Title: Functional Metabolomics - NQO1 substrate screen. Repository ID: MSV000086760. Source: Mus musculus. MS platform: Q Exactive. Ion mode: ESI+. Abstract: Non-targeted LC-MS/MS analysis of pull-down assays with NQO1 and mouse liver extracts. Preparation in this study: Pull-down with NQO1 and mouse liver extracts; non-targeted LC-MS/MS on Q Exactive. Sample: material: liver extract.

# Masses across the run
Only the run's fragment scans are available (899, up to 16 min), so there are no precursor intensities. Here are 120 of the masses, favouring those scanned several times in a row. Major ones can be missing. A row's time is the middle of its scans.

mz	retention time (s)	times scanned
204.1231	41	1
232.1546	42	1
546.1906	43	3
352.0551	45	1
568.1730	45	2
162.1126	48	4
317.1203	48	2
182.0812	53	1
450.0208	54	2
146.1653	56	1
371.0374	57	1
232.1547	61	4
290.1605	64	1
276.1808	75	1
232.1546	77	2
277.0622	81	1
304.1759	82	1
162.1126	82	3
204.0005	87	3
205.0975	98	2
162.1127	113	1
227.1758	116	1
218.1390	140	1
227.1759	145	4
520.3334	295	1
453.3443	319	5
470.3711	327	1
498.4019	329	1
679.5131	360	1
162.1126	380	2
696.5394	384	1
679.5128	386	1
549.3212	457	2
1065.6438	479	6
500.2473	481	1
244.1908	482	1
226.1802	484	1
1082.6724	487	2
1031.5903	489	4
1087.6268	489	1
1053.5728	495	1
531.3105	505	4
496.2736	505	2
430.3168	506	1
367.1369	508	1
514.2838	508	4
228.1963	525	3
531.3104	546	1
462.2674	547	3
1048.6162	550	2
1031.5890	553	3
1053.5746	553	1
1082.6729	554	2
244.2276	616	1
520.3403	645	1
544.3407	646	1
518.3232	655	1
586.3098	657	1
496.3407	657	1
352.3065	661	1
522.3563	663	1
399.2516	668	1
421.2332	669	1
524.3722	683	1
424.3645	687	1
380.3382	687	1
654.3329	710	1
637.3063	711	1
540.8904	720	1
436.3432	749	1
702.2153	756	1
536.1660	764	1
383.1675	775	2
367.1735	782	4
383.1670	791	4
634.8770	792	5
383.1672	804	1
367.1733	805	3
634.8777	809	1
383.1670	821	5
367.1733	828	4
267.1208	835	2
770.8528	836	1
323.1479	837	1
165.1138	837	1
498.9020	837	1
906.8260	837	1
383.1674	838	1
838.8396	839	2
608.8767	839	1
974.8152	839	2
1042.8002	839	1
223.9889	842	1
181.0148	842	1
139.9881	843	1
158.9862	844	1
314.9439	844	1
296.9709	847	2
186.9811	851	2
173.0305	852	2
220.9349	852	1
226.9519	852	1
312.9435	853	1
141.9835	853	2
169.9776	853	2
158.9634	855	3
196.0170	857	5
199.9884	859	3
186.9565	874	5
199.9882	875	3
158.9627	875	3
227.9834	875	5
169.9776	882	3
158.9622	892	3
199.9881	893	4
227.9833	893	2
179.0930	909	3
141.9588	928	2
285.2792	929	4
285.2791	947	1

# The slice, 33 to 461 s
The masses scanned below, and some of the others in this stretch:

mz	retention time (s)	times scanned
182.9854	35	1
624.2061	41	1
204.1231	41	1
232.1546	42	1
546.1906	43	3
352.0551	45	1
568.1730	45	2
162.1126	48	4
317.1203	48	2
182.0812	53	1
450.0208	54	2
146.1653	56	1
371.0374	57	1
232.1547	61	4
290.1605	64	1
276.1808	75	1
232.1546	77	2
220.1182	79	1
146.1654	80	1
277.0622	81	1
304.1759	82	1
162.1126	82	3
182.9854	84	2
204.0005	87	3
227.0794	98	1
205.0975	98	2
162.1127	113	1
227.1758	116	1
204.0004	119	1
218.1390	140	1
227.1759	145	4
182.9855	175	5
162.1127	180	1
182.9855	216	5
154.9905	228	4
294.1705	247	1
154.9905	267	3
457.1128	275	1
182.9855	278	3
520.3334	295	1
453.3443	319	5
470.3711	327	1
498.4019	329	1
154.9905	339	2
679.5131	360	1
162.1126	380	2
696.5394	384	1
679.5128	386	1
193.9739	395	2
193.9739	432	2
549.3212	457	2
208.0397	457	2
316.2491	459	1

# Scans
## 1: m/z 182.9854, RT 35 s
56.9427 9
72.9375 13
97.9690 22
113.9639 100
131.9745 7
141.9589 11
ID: Likely inorganic or metal-containing ion. Estimated probability 0.80.

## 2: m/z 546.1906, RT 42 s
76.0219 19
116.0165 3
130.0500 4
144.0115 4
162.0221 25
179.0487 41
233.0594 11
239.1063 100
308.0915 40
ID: Tentative formulas, best first: C26H32N3O8S+ 0.17. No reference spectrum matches.

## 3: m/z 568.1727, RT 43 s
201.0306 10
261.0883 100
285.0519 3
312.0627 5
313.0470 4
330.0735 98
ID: Tentative formulas, best first: C26H31N3NaO8S+ 0.26; C31H26N3O8+ 0.13. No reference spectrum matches.

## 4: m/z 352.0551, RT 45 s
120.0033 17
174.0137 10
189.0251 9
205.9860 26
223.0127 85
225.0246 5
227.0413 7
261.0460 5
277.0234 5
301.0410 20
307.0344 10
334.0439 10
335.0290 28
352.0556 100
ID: Losses from the precursor: NH3 to 335.0290, H2O to 334.0439, CH3NO to 307.0344, C5H7NO3 to 223.0127. No confident formula. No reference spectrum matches.

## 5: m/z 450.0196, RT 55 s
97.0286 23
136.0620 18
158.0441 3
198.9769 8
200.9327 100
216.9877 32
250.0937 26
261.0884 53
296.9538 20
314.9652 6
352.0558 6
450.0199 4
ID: Likely Adenosine 5'-diphosphate, Nc1ncnc2c1ncn2C1OC(COP(=O)(O)OP(=O)(O)O)C(O)C1O (C10H15N5O10P2, [M+Na]+).

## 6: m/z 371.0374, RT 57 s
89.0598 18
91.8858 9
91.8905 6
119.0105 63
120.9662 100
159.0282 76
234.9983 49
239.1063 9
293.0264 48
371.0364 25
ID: Likely Inosine-5'-monophosphate, O=c1nc[nH]c2c1ncn2C1OC(COP(=O)(O)O)C(O)C1O (C10H13N4O8P, [M+Na]+). Estimated probability 0.72. Class: Purine nucleotides.
Peaks:
- 89.0598 = C4H9O2+
- 119.0105 = C5H4NaO2+
- 371.0364 = precursor
Structure candidates for C10H13N4O8P [M+Na]+, most likely first:
- Inosine-5'-monophosphate, O=c1nc[nH]c2c1ncn2C1OC(COP(=O)(O)O)C(O)C1O, p=72%
- something else, p=28%

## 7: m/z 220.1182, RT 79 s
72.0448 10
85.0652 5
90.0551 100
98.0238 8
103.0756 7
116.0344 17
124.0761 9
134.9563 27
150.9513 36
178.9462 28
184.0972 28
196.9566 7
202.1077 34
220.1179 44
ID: Likely pantothenic acid, CC(C)(CO)C(O)C(=O)NCCC(=O)O (C9H17NO5, [M+H]+). Estimated probability 0.83.
Peaks:
- 72.0448 = C3H6NO+
- 85.0652 = C5H9O+
- 90.0551 = C3H8NO2+
- 98.0238 = C4H4NO2+
- 103.0756 = C5H11O2+ from *C(O)C(C)(C)CO
- 116.0344 = C4H6NO3+ from *C(=O)NCCC(=O)O
- 124.0761 = C7H10NO+
- 184.0972 = C9H14NO3+ (loss of 2 H2O)
- 202.1077 = C9H16NO4+ (loss of H2O)
- 220.1179 = precursor
Structure candidates for C9H17NO5 [M+H]+, most likely first:
- pantothenic acid, CC(C)(CO)C(O)C(=O)NCCC(=O)O, p=83%
- something else, p=17%

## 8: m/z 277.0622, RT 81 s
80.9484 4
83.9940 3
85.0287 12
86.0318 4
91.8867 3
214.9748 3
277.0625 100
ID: Tentative composition C8H18KN2O4S+. This ion alone may not settle the call.

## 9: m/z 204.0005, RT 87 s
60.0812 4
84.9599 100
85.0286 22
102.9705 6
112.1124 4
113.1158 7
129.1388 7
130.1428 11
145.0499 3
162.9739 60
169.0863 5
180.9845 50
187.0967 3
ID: Likely inorganic or metal-containing ion. Estimated probability 0.80.

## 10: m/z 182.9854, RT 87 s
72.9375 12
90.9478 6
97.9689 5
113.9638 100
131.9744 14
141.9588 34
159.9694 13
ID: Likely inorganic or metal-containing ion. Estimated probability 0.80.

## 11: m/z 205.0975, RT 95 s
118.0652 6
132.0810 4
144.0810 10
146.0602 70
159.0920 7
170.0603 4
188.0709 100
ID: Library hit: Tryptophan; C11H12N2O2; [M+H]+; NC(Cc1c[nH]c2ccccc12)C(=O)O. Could also be O=C(O)CNCc1c[nH]c2ccccc12. (Organoheterocyclic compounds / Indoles and derivatives).
Peaks:
- 118.0652 = C8H8N+ (loss of C3H5NO2)
- 132.0810 = C9H10N+ (loss of C2H3NO2)
- 144.0810 = C10H10N+ (loss of CH3NO2)
- 146.0602 = C9H8NO+ (loss of C2H5NO)
- 159.0920 = C10H11N2+ (loss of CH2O2)
- 170.0603 = C11H8NO+ (loss of H2O + NH3)
- 188.0709 = C11H10NO2+ (loss of NH3)

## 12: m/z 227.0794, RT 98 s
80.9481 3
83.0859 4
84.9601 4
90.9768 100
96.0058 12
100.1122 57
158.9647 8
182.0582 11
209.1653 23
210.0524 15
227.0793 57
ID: Elutes with scan 11, and the two masses fit one molecule, C11H12N2O2, as [M+H]+ there and [M+Na]+ here. The ion is then C11H12N2NaO2+.

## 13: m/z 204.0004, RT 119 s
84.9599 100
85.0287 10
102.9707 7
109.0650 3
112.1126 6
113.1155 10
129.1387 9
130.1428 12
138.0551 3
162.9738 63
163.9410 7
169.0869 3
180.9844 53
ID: Likely inorganic or metal-containing ion. Estimated probability 0.80.

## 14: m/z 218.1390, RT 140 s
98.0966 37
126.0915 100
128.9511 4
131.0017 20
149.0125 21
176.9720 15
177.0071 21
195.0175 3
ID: The ion is C10H20NO4+. Estimated probability 0.99.
Peaks:
- 98.0966 = C6H12N+
- 126.0915 = C7H12NO+ (loss of C3H8O3)

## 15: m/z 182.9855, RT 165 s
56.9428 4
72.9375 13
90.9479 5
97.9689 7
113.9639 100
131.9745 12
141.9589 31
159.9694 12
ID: Likely inorganic or metal-containing ion. Estimated probability 0.80.

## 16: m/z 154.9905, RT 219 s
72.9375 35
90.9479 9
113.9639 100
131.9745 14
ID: Likely inorganic or metal-containing ion. Estimated probability 0.80.

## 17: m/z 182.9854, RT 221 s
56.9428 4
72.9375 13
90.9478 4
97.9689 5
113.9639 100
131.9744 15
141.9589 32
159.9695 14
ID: Likely inorganic or metal-containing ion. Estimated probability 0.80.

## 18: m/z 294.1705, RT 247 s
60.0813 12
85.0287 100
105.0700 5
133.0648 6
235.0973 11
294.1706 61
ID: The ion is C16H24NO4+. Estimated probability 1.00. Class: Fatty Acyls.
Peaks:
- 60.0813 = C3H10N+
- 85.0287 = C4H5O2+
- 105.0700 = C8H9+
- 133.0648 = C9H9O+
- 235.0973 = C13H15O4+ (loss of C3H9N)
- 294.1706 = precursor

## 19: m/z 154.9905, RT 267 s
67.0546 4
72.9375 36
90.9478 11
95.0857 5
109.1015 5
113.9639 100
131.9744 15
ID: Likely inorganic or metal-containing ion. Estimated probability 0.80.

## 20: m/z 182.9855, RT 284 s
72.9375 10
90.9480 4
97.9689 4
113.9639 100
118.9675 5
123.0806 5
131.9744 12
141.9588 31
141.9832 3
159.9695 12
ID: Likely inorganic or metal-containing ion. Estimated probability 0.80.

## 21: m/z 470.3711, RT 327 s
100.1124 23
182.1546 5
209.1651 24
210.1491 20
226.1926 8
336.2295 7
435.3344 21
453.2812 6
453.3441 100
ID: [M+NH4]+ of C24H44N4O4; best candidate, uncertain: O=C1CCCCC(=O)NCCCCCCNC(=O)CCCCC(=O)NCCCCCCN1. Estimated probability 0.67. Class: Lactams.
Peaks:
- 100.1124 = C6H14N+
- 182.1546 = C11H20NO+
- 209.1651 = C12H21N2O+
- 210.1491 = C12H20NO2+
- 226.1926 = C12H24N3O+
- 435.3344 = C24H43N4O3+ (loss of H2O + NH3)
- 453.3441 = C24H45N4O4+ (loss of NH3)
Structure candidates for C24H44N4O4 [M+NH4]+, most likely first:
- O=C1CCCCC(=O)NCCCCCCNC(=O)CCCCC(=O)NCCCCCCN1, p=67%
- something else, p=33%

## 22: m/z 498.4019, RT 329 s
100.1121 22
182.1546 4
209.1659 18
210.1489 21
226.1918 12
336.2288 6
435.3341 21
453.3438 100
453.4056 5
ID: Tentative composition C25H56NO8+. The call may need more than this one scan. Estimated probability 0.55.
Peaks:
- 182.1546 = C11H20NO+
- 210.1489 = C12H20NO2+
- 453.3438 = C23H49O8+ (loss of C2H7N)

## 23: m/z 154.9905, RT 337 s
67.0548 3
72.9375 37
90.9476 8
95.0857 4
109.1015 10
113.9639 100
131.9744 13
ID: Likely inorganic or metal-containing ion. Estimated probability 0.80.

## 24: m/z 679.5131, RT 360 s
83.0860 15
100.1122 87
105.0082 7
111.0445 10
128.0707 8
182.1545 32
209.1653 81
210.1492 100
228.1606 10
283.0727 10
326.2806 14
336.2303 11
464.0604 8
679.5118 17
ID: Tentatively O=C1CCCCC(=O)NCCCCCCNC(=O)CCCCC(=O)NCCCCCCNC(=O)CCCCC(=O)NCCCCCCN1 or a related isomer (C36H66N6O6, [M+H]+). Estimated probability 0.51. Class: Lactams.
Peaks:
- 83.0860 = C6H11+
- 100.1122 = C6H14N+
- 111.0445 = C6H7O2+
- 128.0707 = C6H10NO2+
- 182.1545 = C11H20NO+
- 209.1653 = C12H21N2O+
- 210.1492 = C12H20NO2+
- 228.1606 = C12H22NO3+
- 326.2806 = C18H36N3O2+
- 679.5118 = precursor
Structure candidates for C36H66N6O6 [M+H]+, most likely first:
- O=C1CCCCC(=O)NCCCCCCNC(=O)CCCCC(=O)NCCCCCCNC(=O)CCCCC(=O)NCCCCCCN1, p=35%
- something else, p=65%

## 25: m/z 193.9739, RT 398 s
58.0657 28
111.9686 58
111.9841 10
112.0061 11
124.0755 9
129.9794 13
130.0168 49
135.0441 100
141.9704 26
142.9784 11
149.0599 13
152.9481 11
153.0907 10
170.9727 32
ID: No confident formula. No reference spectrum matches.

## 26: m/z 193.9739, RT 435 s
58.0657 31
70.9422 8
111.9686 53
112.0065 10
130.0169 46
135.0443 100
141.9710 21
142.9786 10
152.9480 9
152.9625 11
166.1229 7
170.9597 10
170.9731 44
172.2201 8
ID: No confident formula. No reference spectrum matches.

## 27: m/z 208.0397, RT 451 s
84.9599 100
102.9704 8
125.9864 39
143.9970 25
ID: Reads as calcium adduct ion (CaC7H10N3O2+). Estimated probability 0.80.

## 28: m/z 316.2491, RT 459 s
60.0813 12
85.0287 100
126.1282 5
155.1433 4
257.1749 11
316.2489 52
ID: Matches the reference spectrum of CAR 10:0: C17H33NO4, ion [M+H]+. (acylcarnitine).
Peaks:
- 60.0813 = C3H10N+
- 85.0287 = C4H5O2+
- 155.1433 = C10H19O+
- 257.1749 = C14H25O4+ (loss of C3H9N)
- 316.2489 = precursor

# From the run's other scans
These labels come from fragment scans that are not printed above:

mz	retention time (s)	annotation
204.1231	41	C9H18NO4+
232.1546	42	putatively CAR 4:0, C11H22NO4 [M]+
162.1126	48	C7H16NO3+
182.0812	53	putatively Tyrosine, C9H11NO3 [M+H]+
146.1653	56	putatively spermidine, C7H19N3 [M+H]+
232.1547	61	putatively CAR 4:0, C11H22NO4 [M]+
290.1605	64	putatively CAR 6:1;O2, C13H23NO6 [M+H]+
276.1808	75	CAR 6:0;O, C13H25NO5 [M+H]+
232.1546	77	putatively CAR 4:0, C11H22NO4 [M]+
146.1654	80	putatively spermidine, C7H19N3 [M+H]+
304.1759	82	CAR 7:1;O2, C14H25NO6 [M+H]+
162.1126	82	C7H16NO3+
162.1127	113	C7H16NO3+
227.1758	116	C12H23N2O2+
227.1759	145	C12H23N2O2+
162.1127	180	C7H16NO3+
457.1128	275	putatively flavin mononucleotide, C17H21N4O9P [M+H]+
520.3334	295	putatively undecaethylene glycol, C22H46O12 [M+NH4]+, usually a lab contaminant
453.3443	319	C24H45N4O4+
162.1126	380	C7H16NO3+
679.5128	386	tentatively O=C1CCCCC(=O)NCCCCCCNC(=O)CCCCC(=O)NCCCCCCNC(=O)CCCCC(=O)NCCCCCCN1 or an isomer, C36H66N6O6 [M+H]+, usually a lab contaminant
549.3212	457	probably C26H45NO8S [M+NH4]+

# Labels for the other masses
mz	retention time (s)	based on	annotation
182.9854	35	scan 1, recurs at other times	probably an inorganic or metal-containing ion (perhaps background, or a peak's tail)
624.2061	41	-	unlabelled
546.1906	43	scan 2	unlabelled
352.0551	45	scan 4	unlabelled
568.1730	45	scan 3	unlabelled
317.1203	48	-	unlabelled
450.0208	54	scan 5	likely Adenosine 5'-diphosphate, C10H15N5O10P2 [M+Na]+
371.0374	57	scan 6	likely Inosine-5'-monophosphate, C10H13N4O8P [M+Na]+
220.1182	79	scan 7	likely pantothenic acid, C9H17NO5 [M+H]+
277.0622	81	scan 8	tentatively C8H18KN2O4S+
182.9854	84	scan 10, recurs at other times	probably an inorganic or metal-containing ion (perhaps background, or a peak's tail)
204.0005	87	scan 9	probably an inorganic or metal-containing ion
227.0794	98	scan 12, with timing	probably [M+Na]+ of the molecule that gives 205.0975 (putatively Tryptophan or an isomer)
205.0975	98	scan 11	putatively Tryptophan or an isomer, C11H12N2O2 [M+H]+
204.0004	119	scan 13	probably an inorganic or metal-containing ion
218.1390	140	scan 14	C10H20NO4+
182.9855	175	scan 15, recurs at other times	probably an inorganic or metal-containing ion (perhaps background, or a peak's tail)
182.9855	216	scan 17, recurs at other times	probably an inorganic or metal-containing ion (perhaps background, or a peak's tail)
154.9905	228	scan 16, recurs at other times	probably an inorganic or metal-containing ion (perhaps background, or a peak's tail)
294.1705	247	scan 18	C16H24NO4+
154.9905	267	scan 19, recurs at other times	probably an inorganic or metal-containing ion (perhaps background, or a peak's tail)
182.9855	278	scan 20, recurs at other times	probably an inorganic or metal-containing ion (perhaps background, or a peak's tail)
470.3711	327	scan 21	tentatively O=C1CCCCC(=O)NCCCCCCNC(=O)CCCCC(=O)NCCCCCCN1, C24H44N4O4 [M+NH4]+, usually a lab contaminant
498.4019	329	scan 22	tentatively C25H56NO8+
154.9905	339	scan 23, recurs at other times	probably an inorganic or metal-containing ion (perhaps background, or a peak's tail)
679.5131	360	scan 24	tentatively O=C1CCCCC(=O)NCCCCCCNC(=O)CCCCC(=O)NCCCCCCNC(=O)CCCCC(=O)NCCCCCCN1 or an isomer, C36H66N6O6 [M+H]+, usually a lab contaminant
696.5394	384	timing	probably [M+NH4]+ of the molecule that gives 679.5128 (C36H66N6O6), usually a lab contaminant
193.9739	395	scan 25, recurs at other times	unlabelled (perhaps background, or a peak's tail)
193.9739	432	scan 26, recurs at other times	unlabelled (perhaps background, or a peak's tail)
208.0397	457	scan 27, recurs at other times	probably a calcium adduct ion (perhaps background, or a peak's tail)
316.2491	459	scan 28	putatively CAR 10:0, C17H33NO4 [M+H]+

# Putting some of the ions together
- At 98 s, 2 masses probably come from one molecule, putatively Tryptophan or an isomer (C11H12N2O2): 205.0975 [M+H]+ and 227.0794 [M+Na]+.
- At 386 s, 2 masses probably come from one molecule, tentatively O=C1CCCCC(=O)NCCCCCCNC(=O)CCCCC(=O)NCCCCCCNC(=O)CCCCC(=O)NCCCCCCN1 or an isomer (C36H66N6O6), usually a lab contaminant: 679.5128 [M+H]+ and 696.5394 [M+NH4]+.